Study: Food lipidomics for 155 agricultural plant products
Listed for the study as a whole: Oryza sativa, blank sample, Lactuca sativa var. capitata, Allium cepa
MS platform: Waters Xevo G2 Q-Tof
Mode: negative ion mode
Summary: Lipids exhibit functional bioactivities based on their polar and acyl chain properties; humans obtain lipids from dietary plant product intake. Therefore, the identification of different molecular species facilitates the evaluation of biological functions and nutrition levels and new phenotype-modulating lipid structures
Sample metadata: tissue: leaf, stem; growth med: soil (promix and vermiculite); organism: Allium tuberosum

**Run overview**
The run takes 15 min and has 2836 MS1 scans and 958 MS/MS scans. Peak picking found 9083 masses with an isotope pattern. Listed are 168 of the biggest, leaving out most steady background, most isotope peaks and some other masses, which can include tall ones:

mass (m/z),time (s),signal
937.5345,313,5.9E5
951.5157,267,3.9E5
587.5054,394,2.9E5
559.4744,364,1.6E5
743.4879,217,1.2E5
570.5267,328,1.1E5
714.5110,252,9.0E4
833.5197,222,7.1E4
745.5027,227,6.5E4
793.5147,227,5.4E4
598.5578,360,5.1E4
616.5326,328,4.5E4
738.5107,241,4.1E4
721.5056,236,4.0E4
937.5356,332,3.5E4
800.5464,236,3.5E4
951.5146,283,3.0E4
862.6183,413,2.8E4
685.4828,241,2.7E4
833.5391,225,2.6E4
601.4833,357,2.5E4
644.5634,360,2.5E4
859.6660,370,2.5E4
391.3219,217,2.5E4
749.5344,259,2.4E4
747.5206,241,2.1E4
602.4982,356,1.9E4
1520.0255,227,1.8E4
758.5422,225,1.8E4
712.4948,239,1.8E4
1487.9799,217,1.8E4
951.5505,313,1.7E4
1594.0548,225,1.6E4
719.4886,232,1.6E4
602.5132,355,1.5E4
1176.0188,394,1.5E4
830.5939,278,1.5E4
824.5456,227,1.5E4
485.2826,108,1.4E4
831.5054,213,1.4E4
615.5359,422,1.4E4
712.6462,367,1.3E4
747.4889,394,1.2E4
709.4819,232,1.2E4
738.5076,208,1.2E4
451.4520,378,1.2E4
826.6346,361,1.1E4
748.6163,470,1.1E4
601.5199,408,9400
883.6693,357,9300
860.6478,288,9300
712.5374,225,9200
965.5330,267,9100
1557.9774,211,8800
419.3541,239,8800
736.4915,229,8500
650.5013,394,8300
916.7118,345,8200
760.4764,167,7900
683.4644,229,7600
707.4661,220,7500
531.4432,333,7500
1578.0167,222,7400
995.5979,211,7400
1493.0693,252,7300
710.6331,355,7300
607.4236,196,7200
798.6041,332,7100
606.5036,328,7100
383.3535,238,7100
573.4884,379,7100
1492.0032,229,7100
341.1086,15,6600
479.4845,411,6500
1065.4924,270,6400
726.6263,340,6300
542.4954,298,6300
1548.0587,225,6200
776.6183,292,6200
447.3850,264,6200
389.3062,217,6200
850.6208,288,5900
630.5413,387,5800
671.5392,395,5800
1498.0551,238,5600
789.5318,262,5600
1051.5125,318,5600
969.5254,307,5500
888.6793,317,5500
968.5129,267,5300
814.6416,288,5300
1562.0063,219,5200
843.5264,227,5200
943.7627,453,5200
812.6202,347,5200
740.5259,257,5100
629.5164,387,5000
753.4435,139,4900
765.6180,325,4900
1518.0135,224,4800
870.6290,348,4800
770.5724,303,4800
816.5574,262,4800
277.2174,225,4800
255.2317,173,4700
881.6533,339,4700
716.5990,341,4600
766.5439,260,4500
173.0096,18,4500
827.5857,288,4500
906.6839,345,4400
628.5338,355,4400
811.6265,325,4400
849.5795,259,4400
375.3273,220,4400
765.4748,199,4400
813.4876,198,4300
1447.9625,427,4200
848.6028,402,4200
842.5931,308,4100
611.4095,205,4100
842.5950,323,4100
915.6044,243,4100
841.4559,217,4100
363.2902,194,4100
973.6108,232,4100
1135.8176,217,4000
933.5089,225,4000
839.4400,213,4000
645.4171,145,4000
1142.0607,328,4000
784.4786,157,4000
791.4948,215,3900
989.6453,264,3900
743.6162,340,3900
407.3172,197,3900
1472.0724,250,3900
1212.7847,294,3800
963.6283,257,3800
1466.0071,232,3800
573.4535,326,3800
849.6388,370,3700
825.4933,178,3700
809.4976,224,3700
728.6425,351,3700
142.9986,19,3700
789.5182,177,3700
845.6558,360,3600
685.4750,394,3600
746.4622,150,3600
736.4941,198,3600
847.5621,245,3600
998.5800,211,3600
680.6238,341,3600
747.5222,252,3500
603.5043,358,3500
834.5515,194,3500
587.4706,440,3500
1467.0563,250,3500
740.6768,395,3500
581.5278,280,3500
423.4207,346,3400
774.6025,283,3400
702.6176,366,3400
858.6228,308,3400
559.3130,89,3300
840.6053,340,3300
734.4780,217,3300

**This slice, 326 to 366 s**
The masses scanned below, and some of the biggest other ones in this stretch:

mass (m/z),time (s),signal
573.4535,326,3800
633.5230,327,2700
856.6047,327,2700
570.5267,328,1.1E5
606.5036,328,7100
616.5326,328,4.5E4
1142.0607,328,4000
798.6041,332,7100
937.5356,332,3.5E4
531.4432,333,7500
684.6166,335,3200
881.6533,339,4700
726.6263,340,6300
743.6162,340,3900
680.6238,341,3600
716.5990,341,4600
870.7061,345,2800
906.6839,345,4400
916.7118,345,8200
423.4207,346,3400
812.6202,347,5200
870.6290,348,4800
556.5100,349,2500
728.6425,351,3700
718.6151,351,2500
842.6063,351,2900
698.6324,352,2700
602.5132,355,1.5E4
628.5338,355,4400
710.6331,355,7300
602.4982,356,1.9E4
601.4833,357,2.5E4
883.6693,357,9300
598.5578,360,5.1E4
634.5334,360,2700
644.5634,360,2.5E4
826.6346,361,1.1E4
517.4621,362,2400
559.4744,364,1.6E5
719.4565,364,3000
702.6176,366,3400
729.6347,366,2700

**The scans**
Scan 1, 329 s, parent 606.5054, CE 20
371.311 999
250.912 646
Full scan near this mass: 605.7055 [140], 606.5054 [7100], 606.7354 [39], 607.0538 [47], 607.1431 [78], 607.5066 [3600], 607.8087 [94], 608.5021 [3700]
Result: [M+Cl]- of C38H69NO2; probably N-[2-(4-hydroxyphenyl)ethyl]triacontanamide, CCCCCCCCCCCCCCCCCCCCCCCCCCCCCC(=O)NCCc1ccc(O)cc1 or a near isomer. Likely class: Phenols. Another ion of the same compound would help confirm this.
Assigned peaks:
371.311 C23H44ClO-

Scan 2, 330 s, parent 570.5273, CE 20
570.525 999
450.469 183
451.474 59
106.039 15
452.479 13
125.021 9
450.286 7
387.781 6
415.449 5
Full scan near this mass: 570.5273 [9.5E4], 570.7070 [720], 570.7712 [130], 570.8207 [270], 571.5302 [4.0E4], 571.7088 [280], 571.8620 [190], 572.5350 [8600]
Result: Comes out with scan 1, and the two masses fit one molecule, C38H69NO2, as [M+Cl]- there and [M-H]- here. [M-H]- of C38H69NO2; probably N-[2-(4-hydroxyphenyl)ethyl]triacontanamide, CCCCCCCCCCCCCCCCCCCCCCCCCCCCCC(=O)NCCc1ccc(O)cc1 or a near isomer. Likely class: Phenols.
Assigned peaks:
450.469 C30H60NO-
570.525 C38H68NO2- (precursor)

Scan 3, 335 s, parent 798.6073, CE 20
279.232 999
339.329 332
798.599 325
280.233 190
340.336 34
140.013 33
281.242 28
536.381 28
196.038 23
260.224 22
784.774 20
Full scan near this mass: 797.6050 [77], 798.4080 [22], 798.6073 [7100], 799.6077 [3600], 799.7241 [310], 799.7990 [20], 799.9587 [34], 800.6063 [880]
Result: PE 18:2_22:0, C45H86NO8P, [M-H]-; phosphatidylethanolamine by its class-specific fragments.
Assigned peaks:
279.232 C18H31O2-
339.329 C22H43O2-
798.599 C45H85NO8P- (precursor)

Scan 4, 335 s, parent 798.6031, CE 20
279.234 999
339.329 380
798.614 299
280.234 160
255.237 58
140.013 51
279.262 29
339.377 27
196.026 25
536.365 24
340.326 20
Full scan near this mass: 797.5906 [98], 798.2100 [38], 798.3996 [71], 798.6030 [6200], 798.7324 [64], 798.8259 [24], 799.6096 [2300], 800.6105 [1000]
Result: Level 3: PE 18:2_22:0 | C45H86NO8P | [M-H]-.
Assigned peaks:
279.234 C18H31O2-
339.329 C22H43O2-

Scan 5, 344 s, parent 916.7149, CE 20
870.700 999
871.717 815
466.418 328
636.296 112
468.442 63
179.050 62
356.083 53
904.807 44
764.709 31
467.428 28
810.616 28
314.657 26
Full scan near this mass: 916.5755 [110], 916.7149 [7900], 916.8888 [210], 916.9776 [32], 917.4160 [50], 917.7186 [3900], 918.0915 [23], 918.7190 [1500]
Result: The ion is C51H98NO12-. Likely class: Sphingolipids.
Assigned peaks:
179.050 C13H7O-
356.083 C11H18NO12-
468.442 C29H58NO3-
870.700 C50H96NO10- (CH2O2 lost)

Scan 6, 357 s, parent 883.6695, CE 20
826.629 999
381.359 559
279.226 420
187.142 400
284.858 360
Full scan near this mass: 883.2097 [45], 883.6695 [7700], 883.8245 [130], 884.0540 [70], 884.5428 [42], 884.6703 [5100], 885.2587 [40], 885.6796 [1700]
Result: Best ion formula, uncertain: C54H91O9-. A better scan would help confirm this. Much of the strong signal is not assigned to this ion.

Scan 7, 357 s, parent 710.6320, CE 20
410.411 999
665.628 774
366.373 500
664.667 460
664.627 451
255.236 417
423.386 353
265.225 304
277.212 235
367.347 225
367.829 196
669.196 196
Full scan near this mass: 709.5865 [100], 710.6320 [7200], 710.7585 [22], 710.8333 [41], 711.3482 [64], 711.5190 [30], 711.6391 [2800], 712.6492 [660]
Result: Best ion formula, uncertain: C43H84NO6-.
Assigned peaks:
366.373 C24H48NO-
423.386 C27H51O3-
664.627 C42H82NO4- (CH2O2 lost)

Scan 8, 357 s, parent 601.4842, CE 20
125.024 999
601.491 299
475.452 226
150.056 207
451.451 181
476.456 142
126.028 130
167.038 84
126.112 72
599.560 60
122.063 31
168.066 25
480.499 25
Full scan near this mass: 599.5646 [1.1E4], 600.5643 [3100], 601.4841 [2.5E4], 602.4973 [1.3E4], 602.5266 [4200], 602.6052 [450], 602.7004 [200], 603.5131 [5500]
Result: Best ion formula, uncertain: C38H65O5-.
Assigned peaks:
125.024 C6H5O3-
451.451 C30H59O2-
475.452 C32H59O2-

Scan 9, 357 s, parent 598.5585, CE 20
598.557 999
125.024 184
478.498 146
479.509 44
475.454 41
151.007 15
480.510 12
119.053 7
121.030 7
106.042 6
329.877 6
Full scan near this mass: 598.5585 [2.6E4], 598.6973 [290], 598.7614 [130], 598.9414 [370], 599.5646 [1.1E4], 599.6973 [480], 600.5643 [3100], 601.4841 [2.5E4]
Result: The ion is C40H72NO2-. Likely class: Phenols.
Assigned peaks:
475.454 C32H59O2-
478.498 C32H64NO-
598.557 C40H72NO2- (precursor)

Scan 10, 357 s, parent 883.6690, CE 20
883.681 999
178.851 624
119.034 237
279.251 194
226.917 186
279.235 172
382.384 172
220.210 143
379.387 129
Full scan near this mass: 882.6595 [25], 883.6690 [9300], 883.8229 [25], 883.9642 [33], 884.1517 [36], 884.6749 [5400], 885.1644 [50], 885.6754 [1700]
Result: Best ion formula, uncertain: C54H91O9-. A better scan would help confirm this.

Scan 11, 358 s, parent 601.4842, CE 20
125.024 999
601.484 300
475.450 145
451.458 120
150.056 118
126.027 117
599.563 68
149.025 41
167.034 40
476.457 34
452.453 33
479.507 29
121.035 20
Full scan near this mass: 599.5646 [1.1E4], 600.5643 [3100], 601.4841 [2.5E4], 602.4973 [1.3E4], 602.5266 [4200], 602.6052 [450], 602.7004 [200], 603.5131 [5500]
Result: Likely formula C38H66O5 ([M-H]-, ion C38H65O5-).
Assigned peaks:
125.024 C6H5O3-
149.025 C8H5O3-
167.034 C8H7O4-
475.450 C32H59O2-
601.484 C38H65O5- (precursor)
Candidates for C38H66O5 [M-H]-, with the chance of each:
CCCCCCCCCCCCCCCCCCCCCCCCCCCCCC1(O)CC(=O)c2c(O)cc(O)cc2O1 (in silico) 20%
not listed 80%

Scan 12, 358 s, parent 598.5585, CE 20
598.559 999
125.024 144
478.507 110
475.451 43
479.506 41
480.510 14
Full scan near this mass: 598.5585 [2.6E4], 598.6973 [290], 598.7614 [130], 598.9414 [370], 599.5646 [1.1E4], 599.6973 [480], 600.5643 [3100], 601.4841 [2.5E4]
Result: Best ion formula, uncertain: C40H72NO2-. A better scan would help confirm this.

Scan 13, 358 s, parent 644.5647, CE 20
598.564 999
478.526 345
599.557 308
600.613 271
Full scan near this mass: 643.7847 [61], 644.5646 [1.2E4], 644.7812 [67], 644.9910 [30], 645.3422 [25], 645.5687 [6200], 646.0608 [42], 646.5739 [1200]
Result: Comes out with scan 9, and the two masses fit one molecule, C40H73NO2, as [M-H]- there and [M+HCOO]- here. The ion is then C41H74NO4-.

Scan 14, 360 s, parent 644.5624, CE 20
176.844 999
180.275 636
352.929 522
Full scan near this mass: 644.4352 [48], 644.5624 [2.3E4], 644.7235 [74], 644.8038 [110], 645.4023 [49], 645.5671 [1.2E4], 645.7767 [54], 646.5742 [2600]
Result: Appears at about the same time as scan 9, and together they fit one molecule, C40H73NO2, as [M-H]- there and [M+HCOO]- here. So this ion is probably C41H74NO4-.

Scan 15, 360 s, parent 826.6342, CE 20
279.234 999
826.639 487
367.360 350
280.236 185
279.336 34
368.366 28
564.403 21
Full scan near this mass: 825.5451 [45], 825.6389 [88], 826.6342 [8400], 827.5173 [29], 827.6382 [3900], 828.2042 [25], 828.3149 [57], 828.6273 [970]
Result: Likely formula C47H90NO8P ([M-H]-, ion C47H89NO8P-). Likely class: Glycerophospholipids.
Assigned peaks:
279.234 C18H31O2-
367.360 C24H47O2-
826.639 C47H89NO8P- (precursor)

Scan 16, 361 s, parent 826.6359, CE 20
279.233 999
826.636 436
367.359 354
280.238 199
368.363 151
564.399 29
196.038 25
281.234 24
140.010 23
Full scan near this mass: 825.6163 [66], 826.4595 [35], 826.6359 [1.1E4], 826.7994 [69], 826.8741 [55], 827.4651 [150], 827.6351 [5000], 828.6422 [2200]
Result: phosphatidylethanolamine; PE 18:2_24:0; C47H90NO8P; [M-H]-.
Assigned peaks:
279.233 C18H31O2-
367.359 C24H47O2-
826.636 C47H89NO8P- (precursor)

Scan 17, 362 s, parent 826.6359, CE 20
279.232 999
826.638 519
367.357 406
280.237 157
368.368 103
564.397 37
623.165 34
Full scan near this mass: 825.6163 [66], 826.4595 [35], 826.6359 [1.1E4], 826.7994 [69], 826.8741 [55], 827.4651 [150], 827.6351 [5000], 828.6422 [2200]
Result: [M-H]- of PE 18:2_24:0, C47H90NO8P (rule-based lipid annotation).
Assigned peaks:
279.232 C18H31O2-
367.357 C24H47O2-
826.638 C47H89NO8P- (precursor)

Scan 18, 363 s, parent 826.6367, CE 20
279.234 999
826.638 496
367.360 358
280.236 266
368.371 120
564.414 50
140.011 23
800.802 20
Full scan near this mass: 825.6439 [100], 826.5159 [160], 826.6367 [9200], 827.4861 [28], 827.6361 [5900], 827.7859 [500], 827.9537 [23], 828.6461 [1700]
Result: Lipid: PE 18:2_24:0 (C47H90NO8P, [M-H]-).
Assigned peaks:
279.234 C18H31O2-
367.360 C24H47O2-
826.638 C47H89NO8P- (precursor)

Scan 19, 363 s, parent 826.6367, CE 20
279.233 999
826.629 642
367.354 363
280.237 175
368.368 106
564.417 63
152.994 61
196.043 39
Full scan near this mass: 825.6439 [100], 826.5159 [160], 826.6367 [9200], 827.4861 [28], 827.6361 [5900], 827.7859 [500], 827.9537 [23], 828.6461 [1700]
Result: The ion is C47H89NO8P-. Likely class: Glycerophospholipids.
Assigned peaks:
152.994 C3H6O5P-
279.233 C18H31O2-
564.417 C33H59NO4P-
826.629 C47H89NO8P- (precursor)

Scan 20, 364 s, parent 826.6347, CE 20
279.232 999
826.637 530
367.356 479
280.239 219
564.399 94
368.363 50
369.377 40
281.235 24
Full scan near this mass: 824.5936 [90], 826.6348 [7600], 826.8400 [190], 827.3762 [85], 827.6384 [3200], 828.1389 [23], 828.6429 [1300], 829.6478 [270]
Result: Likely formula C47H90NO8P ([M-H]-, ion C47H89NO8P-). Likely class: Glycerophospholipids.
Assigned peaks:
279.232 C18H31O2-
367.356 C24H47O2-
564.399 C29H59NO7P-
826.637 C47H89NO8P- (precursor)

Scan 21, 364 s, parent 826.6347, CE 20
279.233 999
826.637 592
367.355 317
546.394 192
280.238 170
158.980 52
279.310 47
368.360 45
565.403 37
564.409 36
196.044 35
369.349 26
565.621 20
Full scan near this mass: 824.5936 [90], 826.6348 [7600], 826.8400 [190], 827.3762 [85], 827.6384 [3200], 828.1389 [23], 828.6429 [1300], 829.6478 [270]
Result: Likely formula C47H90NO8P ([M-H]-, ion C47H89NO8P-). Likely class: Glycerophospholipids.
Assigned peaks:
279.233 C18H31O2-
367.355 C24H47O2-
546.394 C29H57NO6P-
826.637 C47H89NO8P- (precursor)

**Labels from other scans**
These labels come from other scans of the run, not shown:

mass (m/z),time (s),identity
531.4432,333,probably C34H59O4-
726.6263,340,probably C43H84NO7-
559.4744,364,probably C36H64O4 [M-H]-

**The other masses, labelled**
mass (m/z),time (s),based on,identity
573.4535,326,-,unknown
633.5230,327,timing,probably [M+NO3]- of the molecule that gives 570.5267 (likely N-[2-(4-hydroxyphenyl)ethyl]triacontanamide or an isomer)
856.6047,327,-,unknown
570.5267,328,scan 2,"likely N-[2-(4-hydroxyphenyl)ethyl]triacontanamide or an isomer, C38H69NO2 [M-H]-"
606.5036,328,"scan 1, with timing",probably [M+Cl]- of the molecule that gives 570.5267 (likely N-[2-(4-hydroxyphenyl)ethyl]triacontanamide or an isomer)
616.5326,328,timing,probably [M+HCOO]- of the molecule that gives 570.5267 (likely N-[2-(4-hydroxyphenyl)ethyl]triacontanamide or an isomer)
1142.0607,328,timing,probably [2M-H]- of the molecule that gives 570.5267 (likely N-[2-(4-hydroxyphenyl)ethyl]triacontanamide or an isomer)
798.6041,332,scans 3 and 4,"PE 18:2_22:0, C45H86NO8P [M-H]-"
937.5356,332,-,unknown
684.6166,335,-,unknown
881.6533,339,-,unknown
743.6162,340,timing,probably [M+NO3]- of the molecule that gives 726.6263 (C42H83NO5)
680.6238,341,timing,probably [M-H]- of the molecule that gives 726.6263 (C42H83NO5)
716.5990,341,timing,probably [M+Cl]- of the molecule that gives 726.6263 (C42H83NO5)
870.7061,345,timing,probably [M-H]- of the molecule that gives 916.7118 (C50H97NO10)
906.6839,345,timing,probably [M+Cl]- of the molecule that gives 916.7118 (C50H97NO10)
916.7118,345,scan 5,"C51H98NO12-, which with 870.7061 and 906.6839 fits [M+HCOO]- of C50H97NO10"
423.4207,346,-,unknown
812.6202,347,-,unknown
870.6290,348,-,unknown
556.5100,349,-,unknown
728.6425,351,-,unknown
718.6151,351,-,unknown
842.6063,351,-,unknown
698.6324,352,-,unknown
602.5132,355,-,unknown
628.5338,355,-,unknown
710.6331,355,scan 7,tentatively C43H84NO6-
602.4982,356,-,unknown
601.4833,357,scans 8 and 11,probably C38H66O5 [M-H]-
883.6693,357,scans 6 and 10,tentatively C54H91O9- (the spectrum may be mixed)
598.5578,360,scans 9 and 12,"C40H72NO2-, which with 644.5634 and 634.5334 fits [M-H]- of C40H73NO2"
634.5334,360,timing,probably [M+Cl]- of the molecule that gives 598.5578 (C40H73NO2)
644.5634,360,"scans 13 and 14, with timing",probably [M+HCOO]- of the molecule that gives 598.5578 (C40H73NO2)
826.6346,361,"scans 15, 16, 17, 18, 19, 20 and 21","PE 18:2_24:0, C47H90NO8P [M-H]-"
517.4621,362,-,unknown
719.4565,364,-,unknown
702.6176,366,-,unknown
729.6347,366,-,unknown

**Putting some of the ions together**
- At 328 s, 5 masses probably come from one molecule, likely N-[2-(4-hydroxyphenyl)ethyl]triacontanamide or an isomer (C38H69NO2): 570.5267 [M-H]-, 616.5326 [M+HCOO]-, 606.5036 [M+Cl]-, 633.5230 [M+NO3]- and 1142.0607 [2M-H]-.
- At 340 s, 4 masses probably come from one molecule, C42H83NO5: 726.6263 [M+HCOO]-, 680.6238 [M-H]-, 716.5990 [M+Cl]- and 743.6162 [M+NO3]-.
- At 345 s, 3 masses probably come from one molecule, C50H97NO10: 916.7118 [M+HCOO]-, 870.7061 [M-H]- and 906.6839 [M+Cl]-.
- At 360 s, 3 masses probably come from one molecule, C40H73NO2: 598.5578 [M-H]-, 644.5634 [M+HCOO]- and 634.5334 [M+Cl]-.